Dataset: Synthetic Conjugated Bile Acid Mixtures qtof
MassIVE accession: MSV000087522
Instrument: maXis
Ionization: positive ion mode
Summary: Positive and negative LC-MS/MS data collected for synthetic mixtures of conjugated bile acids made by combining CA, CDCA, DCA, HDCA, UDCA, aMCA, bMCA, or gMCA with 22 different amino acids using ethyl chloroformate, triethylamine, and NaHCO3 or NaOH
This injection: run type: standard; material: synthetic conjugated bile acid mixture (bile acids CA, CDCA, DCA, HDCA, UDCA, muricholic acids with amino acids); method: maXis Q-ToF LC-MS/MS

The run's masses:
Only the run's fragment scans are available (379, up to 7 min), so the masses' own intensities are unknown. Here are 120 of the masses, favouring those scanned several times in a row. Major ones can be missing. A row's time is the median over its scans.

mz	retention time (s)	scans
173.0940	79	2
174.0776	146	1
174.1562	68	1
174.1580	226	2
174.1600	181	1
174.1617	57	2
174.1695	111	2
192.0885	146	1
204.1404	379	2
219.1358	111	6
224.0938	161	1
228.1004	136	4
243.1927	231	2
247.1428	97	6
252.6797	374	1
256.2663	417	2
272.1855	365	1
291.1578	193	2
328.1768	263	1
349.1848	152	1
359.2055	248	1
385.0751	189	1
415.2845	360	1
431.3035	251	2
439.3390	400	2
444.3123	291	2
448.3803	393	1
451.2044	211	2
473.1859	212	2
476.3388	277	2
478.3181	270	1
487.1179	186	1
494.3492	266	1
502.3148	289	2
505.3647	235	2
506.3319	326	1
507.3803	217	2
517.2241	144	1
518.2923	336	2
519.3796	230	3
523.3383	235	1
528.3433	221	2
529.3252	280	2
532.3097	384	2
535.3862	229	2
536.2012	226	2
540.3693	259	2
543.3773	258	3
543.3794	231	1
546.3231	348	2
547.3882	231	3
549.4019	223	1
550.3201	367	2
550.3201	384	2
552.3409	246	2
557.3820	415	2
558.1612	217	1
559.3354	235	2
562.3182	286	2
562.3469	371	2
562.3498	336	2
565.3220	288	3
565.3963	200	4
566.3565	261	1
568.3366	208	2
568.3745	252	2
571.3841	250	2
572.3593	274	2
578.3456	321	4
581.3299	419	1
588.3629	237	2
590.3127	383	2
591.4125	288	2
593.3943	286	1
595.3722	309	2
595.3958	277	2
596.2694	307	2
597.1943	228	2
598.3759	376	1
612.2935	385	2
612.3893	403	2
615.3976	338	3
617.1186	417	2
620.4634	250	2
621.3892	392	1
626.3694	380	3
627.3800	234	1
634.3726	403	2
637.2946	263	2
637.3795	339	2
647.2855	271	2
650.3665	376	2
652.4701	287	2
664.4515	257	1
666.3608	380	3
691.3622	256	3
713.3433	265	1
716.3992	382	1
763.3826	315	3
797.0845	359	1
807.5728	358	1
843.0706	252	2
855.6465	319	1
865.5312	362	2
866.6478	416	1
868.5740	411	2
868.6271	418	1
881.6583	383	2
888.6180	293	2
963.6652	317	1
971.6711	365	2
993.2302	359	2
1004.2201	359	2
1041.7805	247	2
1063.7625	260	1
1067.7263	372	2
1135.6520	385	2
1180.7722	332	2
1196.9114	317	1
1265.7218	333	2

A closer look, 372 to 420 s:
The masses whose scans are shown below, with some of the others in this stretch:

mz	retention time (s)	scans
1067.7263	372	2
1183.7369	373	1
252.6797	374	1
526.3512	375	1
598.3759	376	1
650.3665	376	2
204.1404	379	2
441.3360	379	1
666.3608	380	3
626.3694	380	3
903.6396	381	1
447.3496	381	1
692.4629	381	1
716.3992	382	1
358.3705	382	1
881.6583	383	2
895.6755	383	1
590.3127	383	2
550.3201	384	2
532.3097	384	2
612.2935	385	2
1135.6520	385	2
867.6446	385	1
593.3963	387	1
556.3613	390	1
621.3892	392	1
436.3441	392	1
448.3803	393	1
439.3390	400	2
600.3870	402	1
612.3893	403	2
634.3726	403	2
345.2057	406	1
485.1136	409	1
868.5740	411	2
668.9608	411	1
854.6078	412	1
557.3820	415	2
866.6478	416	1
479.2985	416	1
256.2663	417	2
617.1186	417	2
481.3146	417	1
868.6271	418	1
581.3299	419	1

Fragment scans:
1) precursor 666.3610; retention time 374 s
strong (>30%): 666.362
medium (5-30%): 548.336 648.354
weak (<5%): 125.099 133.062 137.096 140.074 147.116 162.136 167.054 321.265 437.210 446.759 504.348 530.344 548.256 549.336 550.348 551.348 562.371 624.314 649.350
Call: Tentative composition C36H53NNaO9+. This ion alone may not settle the call.
Peak assignments:
  133.062 C7H10NaO+
  137.096 C9H13O+
  321.265 C17H37O5+
  530.344 C29H49NNaO6+ loss of C7H4O3
  550.348 C32H49NNaO5+ loss of C4H4O4
  624.314 C33H47NNaO9+ loss of C3H6
  648.354 C36H51NNaO8+ loss of H2O
  666.362 C36H53NNaO9+ precursor

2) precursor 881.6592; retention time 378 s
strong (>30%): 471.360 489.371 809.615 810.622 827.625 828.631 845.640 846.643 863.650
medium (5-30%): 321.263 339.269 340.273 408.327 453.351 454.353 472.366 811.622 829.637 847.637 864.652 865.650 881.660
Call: Losses from the precursor: H2O to 863.650, 2 H2O to 845.640, 3 H2O to 827.625. No confident formula. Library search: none.

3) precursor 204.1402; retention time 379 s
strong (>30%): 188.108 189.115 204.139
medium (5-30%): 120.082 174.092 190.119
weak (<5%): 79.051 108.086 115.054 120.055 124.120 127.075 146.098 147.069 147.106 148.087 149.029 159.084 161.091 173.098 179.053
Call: Ion C13H18NO+, likely [M+H]+ of C13H17NO; structure open.
Peak assignments:
  120.082 C8H10N+ loss of C5H8O
  174.092 C11H12NO+ loss of C2H6
  188.108 C12H14NO+ loss of CH4
  204.139 C13H18NO+ precursor

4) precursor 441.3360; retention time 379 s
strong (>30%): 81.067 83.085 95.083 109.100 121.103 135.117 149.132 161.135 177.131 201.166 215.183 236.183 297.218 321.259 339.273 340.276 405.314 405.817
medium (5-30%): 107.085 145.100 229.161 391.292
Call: Losses from the precursor: 2 H2O to 405.314. Low-mass fragments fit 121.103 C9H13+, 83.085 C6H11+. No confident formula. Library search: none.

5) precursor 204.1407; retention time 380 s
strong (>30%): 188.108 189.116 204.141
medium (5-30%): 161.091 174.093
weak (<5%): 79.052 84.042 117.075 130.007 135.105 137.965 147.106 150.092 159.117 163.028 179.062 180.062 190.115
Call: Ion C13H18NO+, likely [M+H]+ of C13H17NO; structure open. A better scan would help confirm this.
Peak assignments:
  150.092 C9H12NO+ loss of C4H6
  174.093 C11H12NO+ loss of C2H6
  188.108 C12H14NO+ loss of CH4
  204.141 C13H18NO+ precursor

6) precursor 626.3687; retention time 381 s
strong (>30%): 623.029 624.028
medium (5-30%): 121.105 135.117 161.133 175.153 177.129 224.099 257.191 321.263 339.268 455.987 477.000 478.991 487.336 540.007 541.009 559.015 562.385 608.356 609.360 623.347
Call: Losses from the precursor: H2O to 608.356. No confident formula. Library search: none.

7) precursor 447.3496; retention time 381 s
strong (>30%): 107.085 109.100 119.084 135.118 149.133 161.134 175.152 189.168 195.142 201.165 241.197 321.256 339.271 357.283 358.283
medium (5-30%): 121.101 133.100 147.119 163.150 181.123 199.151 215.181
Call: Tentative composition C28H47O4+.
Peak assignments:
  107.085 C8H11+
  109.100 C8H13+
  121.101 C9H13+
  133.100 C10H13+
  135.118 C10H15+
  147.119 C11H15+
  149.133 C11H17+
  161.134 C12H17+
  163.150 C12H19+
  181.123 C11H17O2+
  199.151 C15H19+
  201.165 C15H21+
  215.181 C16H23+
  241.197 C18H25+
  357.283 C24H37O2+ loss of C4H10O2

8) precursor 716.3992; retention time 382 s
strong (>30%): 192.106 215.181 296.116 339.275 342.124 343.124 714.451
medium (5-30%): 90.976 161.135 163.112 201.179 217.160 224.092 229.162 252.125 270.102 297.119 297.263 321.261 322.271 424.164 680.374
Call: Tentative composition C39H58NO11+.
Peak assignments:
  163.112 C11H15O+
  215.181 C16H23+
  217.160 C15H21O+
  224.092 C11H14NO4+
  229.162 C16H21O+
  252.125 C13H18NO4+
  296.116 C14H18NO6+
  321.261 C24H33+
  342.124 C15H20NO8+
  424.164 C20H26NO9+

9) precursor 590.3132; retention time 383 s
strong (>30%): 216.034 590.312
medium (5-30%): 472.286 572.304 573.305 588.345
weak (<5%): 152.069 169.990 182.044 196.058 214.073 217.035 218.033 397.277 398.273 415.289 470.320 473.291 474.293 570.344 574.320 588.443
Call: Ion C30H49NNaO7S+, likely [M+Na]+ of C30H49NO7S; structure open. Likely class: Steroids and steroid derivatives.
Peak assignments:
  196.058 C7H11NNaO4+
  214.073 C9H12NO5+
  572.304 C30H47NNaO6S+ loss of H2O
  590.312 C30H49NNaO7S+ precursor

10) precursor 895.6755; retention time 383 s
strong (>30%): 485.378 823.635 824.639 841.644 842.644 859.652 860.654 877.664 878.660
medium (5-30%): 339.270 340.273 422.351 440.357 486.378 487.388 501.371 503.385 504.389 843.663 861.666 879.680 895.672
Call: Tentative composition C54H91N2O8+.
Structure candidates for C54H90N2O8 [M+H]+, most likely first:
  0.16 CC(CCC(=O)NCCCCC(NC(=O)CCC(C)C1CCC2C3CCC4CC(O)CCC4(C)C3CC(O)C12C)C(=O)O)C1CCC2C3CCC4CC(O)CCC4(C)C3CC(O)C12C
  0.84 not listed
Peak assignments:
  422.351 C22H48NO6+
  440.357 C29H46NO2+
  487.388 C30H51N2O3+
  503.385 C30H51N2O4+
  823.635 C54H83N2O4+
  824.639 C51H86NO7+ loss of C3H5NO
  841.644 C54H85N2O5+ loss of 3 H2O
  859.652 C54H87N2O6+ loss of 2 H2O
  860.654 C54H86NO7+ loss of H2O + NH3
  877.664 C54H89N2O7+ loss of H2O
  878.660 C54H88NO8+ loss of NH3
  895.672 C54H91N2O8+ precursor

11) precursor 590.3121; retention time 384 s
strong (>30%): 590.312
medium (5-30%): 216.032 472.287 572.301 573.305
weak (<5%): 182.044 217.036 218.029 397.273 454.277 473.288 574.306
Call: Ion C30H49NNaO7S+, likely [M+Na]+ of C30H49NO7S; structure open.
Peak assignments:
  572.301 C30H47NNaO6S+ loss of H2O
  590.312 C30H49NNaO7S+ precursor

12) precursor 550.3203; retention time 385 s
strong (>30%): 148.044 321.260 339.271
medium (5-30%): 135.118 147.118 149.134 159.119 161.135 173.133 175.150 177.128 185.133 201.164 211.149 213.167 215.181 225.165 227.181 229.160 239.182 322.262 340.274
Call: Formula only (level 4): ion C30H48NO6S+; adduct uncertain.
Peak assignments:
  135.118 C10H15+
  147.118 C11H15+
  148.044 C5H10NO2S+
  149.134 C11H17+
  159.119 C12H15+
  173.133 C13H17+
  177.128 C12H17O+
  185.133 C14H17+
  201.164 C15H21+
  211.149 C16H19+
  215.181 C16H23+
  225.165 C17H21+
  227.181 C17H23+
  229.160 C16H21O+

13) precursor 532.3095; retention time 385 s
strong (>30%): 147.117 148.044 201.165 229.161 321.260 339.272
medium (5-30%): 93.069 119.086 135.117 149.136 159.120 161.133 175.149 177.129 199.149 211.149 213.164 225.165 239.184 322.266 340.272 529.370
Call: Tentative formulas, best first: C30H46NO5S+, score 0.28. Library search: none.

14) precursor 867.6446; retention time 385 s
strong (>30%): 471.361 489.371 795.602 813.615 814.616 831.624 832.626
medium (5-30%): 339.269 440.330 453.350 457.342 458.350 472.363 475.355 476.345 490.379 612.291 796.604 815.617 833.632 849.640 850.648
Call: Losses from the precursor: H2O to 849.640, 2 H2O to 831.624, 3 H2O to 813.615. No confident formula. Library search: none.

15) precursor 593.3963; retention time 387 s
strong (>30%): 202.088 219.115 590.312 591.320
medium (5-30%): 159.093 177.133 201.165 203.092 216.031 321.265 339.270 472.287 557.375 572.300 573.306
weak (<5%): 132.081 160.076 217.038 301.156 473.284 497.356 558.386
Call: Composition C36H53N2O5+; not identified further. Much of the strong signal is not assigned to this ion.

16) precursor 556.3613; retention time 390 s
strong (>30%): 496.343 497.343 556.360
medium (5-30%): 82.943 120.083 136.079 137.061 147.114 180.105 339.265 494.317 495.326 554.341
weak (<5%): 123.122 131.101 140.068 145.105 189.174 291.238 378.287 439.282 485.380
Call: Tentative composition C31H51NNaO6+.
Peak assignments:
  120.083 C8H10N+
  137.061 C8H9O2+
  140.068 C5H11NNaO2+
  339.265 C22H36NaO+
  378.287 C19H40NO6+ loss of C12H11Na
  496.343 C29H47NNaO4+ loss of C2H4O2
  556.360 C31H51NNaO6+ precursor

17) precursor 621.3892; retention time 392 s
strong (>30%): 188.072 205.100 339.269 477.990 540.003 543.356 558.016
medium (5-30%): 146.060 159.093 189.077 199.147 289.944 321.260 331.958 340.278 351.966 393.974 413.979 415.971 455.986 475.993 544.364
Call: Tentative composition C37H53N2O6+. Much of the strong signal is not assigned to this ion.

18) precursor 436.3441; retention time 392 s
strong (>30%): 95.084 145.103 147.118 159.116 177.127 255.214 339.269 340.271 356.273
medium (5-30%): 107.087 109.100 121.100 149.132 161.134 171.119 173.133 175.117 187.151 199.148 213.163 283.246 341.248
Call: Low-mass fragments fit 107.087 C8H11+. No confident formula. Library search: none.

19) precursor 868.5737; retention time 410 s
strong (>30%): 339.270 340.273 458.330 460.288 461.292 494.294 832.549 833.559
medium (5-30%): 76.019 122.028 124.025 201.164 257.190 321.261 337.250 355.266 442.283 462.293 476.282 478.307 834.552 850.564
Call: Losses from the precursor: H2O to 850.564, 2 H2O to 832.549. No confident formula. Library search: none.

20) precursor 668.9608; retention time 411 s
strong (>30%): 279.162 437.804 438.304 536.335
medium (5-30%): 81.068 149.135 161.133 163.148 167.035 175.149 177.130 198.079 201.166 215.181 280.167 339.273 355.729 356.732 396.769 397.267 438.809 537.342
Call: Low-mass fragments fit 149.135 C11H17+. No confident formula. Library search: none.

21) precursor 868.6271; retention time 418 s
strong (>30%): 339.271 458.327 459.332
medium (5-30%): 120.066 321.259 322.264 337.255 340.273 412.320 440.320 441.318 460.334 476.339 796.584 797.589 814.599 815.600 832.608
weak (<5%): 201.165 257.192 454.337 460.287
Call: Tentative composition C52H86NO9+.
Structure candidates for C52H85NO9 [M+H]+, most likely first:
  0.12 CC(CCC(=O)NCCC(OC(=O)CCC(C)C1CCC2C3C(O)CC4CC(O)CCC4(C)C3CCC12C)C(=O)O)C1CCC2C3C(O)CC4CC(O)CCC4(C)C3CCC12C (in silico)
  0.88 not listed
Peak assignments:
  120.066 C4H10NO3+
  201.165 C15H21+
  321.259 C24H33+
  337.255 C24H33O+
  339.271 C24H35O+
  458.327 C28H44NO4+
  797.589 C49H81O8+ loss of C3H5NO
  814.599 C52H80NO6+ loss of 3 H2O
  815.600 C49H83O9+ loss of C3H3N
  832.608 C52H82NO7+ loss of 2 H2O

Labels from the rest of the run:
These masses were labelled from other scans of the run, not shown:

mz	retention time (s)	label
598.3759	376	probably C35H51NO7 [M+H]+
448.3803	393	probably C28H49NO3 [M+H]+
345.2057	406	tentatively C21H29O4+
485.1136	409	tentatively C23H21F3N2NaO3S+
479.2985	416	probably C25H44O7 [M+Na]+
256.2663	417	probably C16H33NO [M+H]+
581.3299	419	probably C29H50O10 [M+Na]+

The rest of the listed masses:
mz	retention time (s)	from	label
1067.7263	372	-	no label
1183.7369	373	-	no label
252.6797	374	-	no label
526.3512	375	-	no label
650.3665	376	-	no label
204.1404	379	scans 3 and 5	probably C13H17NO [M+H]+
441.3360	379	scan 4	no label
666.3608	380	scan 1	tentatively C36H53NNaO9+
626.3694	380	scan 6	no label
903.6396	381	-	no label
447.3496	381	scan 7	tentatively C28H47O4+
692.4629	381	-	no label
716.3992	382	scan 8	tentatively C39H58NO11+
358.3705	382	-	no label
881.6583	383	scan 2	no label
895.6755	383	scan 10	tentatively C54H91N2O8+
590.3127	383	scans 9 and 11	probably C30H49NO7S [M+Na]+
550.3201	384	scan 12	C30H48NO6S+
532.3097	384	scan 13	no label
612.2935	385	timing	probably [M+2Na-H]+ of the molecule that gives 590.3127 (C30H49NO7S)
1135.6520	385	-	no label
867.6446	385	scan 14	no label
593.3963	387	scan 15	probably C36H53N2O5+ (the spectrum may be mixed)
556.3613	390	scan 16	tentatively C31H51NNaO6+
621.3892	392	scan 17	tentatively C37H53N2O6+ (the spectrum may be mixed)
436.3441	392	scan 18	no label
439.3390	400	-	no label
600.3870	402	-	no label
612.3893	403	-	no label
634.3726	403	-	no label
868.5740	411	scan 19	no label
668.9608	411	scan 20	no label
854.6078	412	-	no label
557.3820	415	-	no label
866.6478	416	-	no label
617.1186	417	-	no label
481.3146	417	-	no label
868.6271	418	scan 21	tentatively C52H86NO9+

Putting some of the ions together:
- At 383 s, 2 masses probably come from one molecule, C30H49NO7S: 590.3127 [M+Na]+ and 612.2935 [M+2Na-H]+.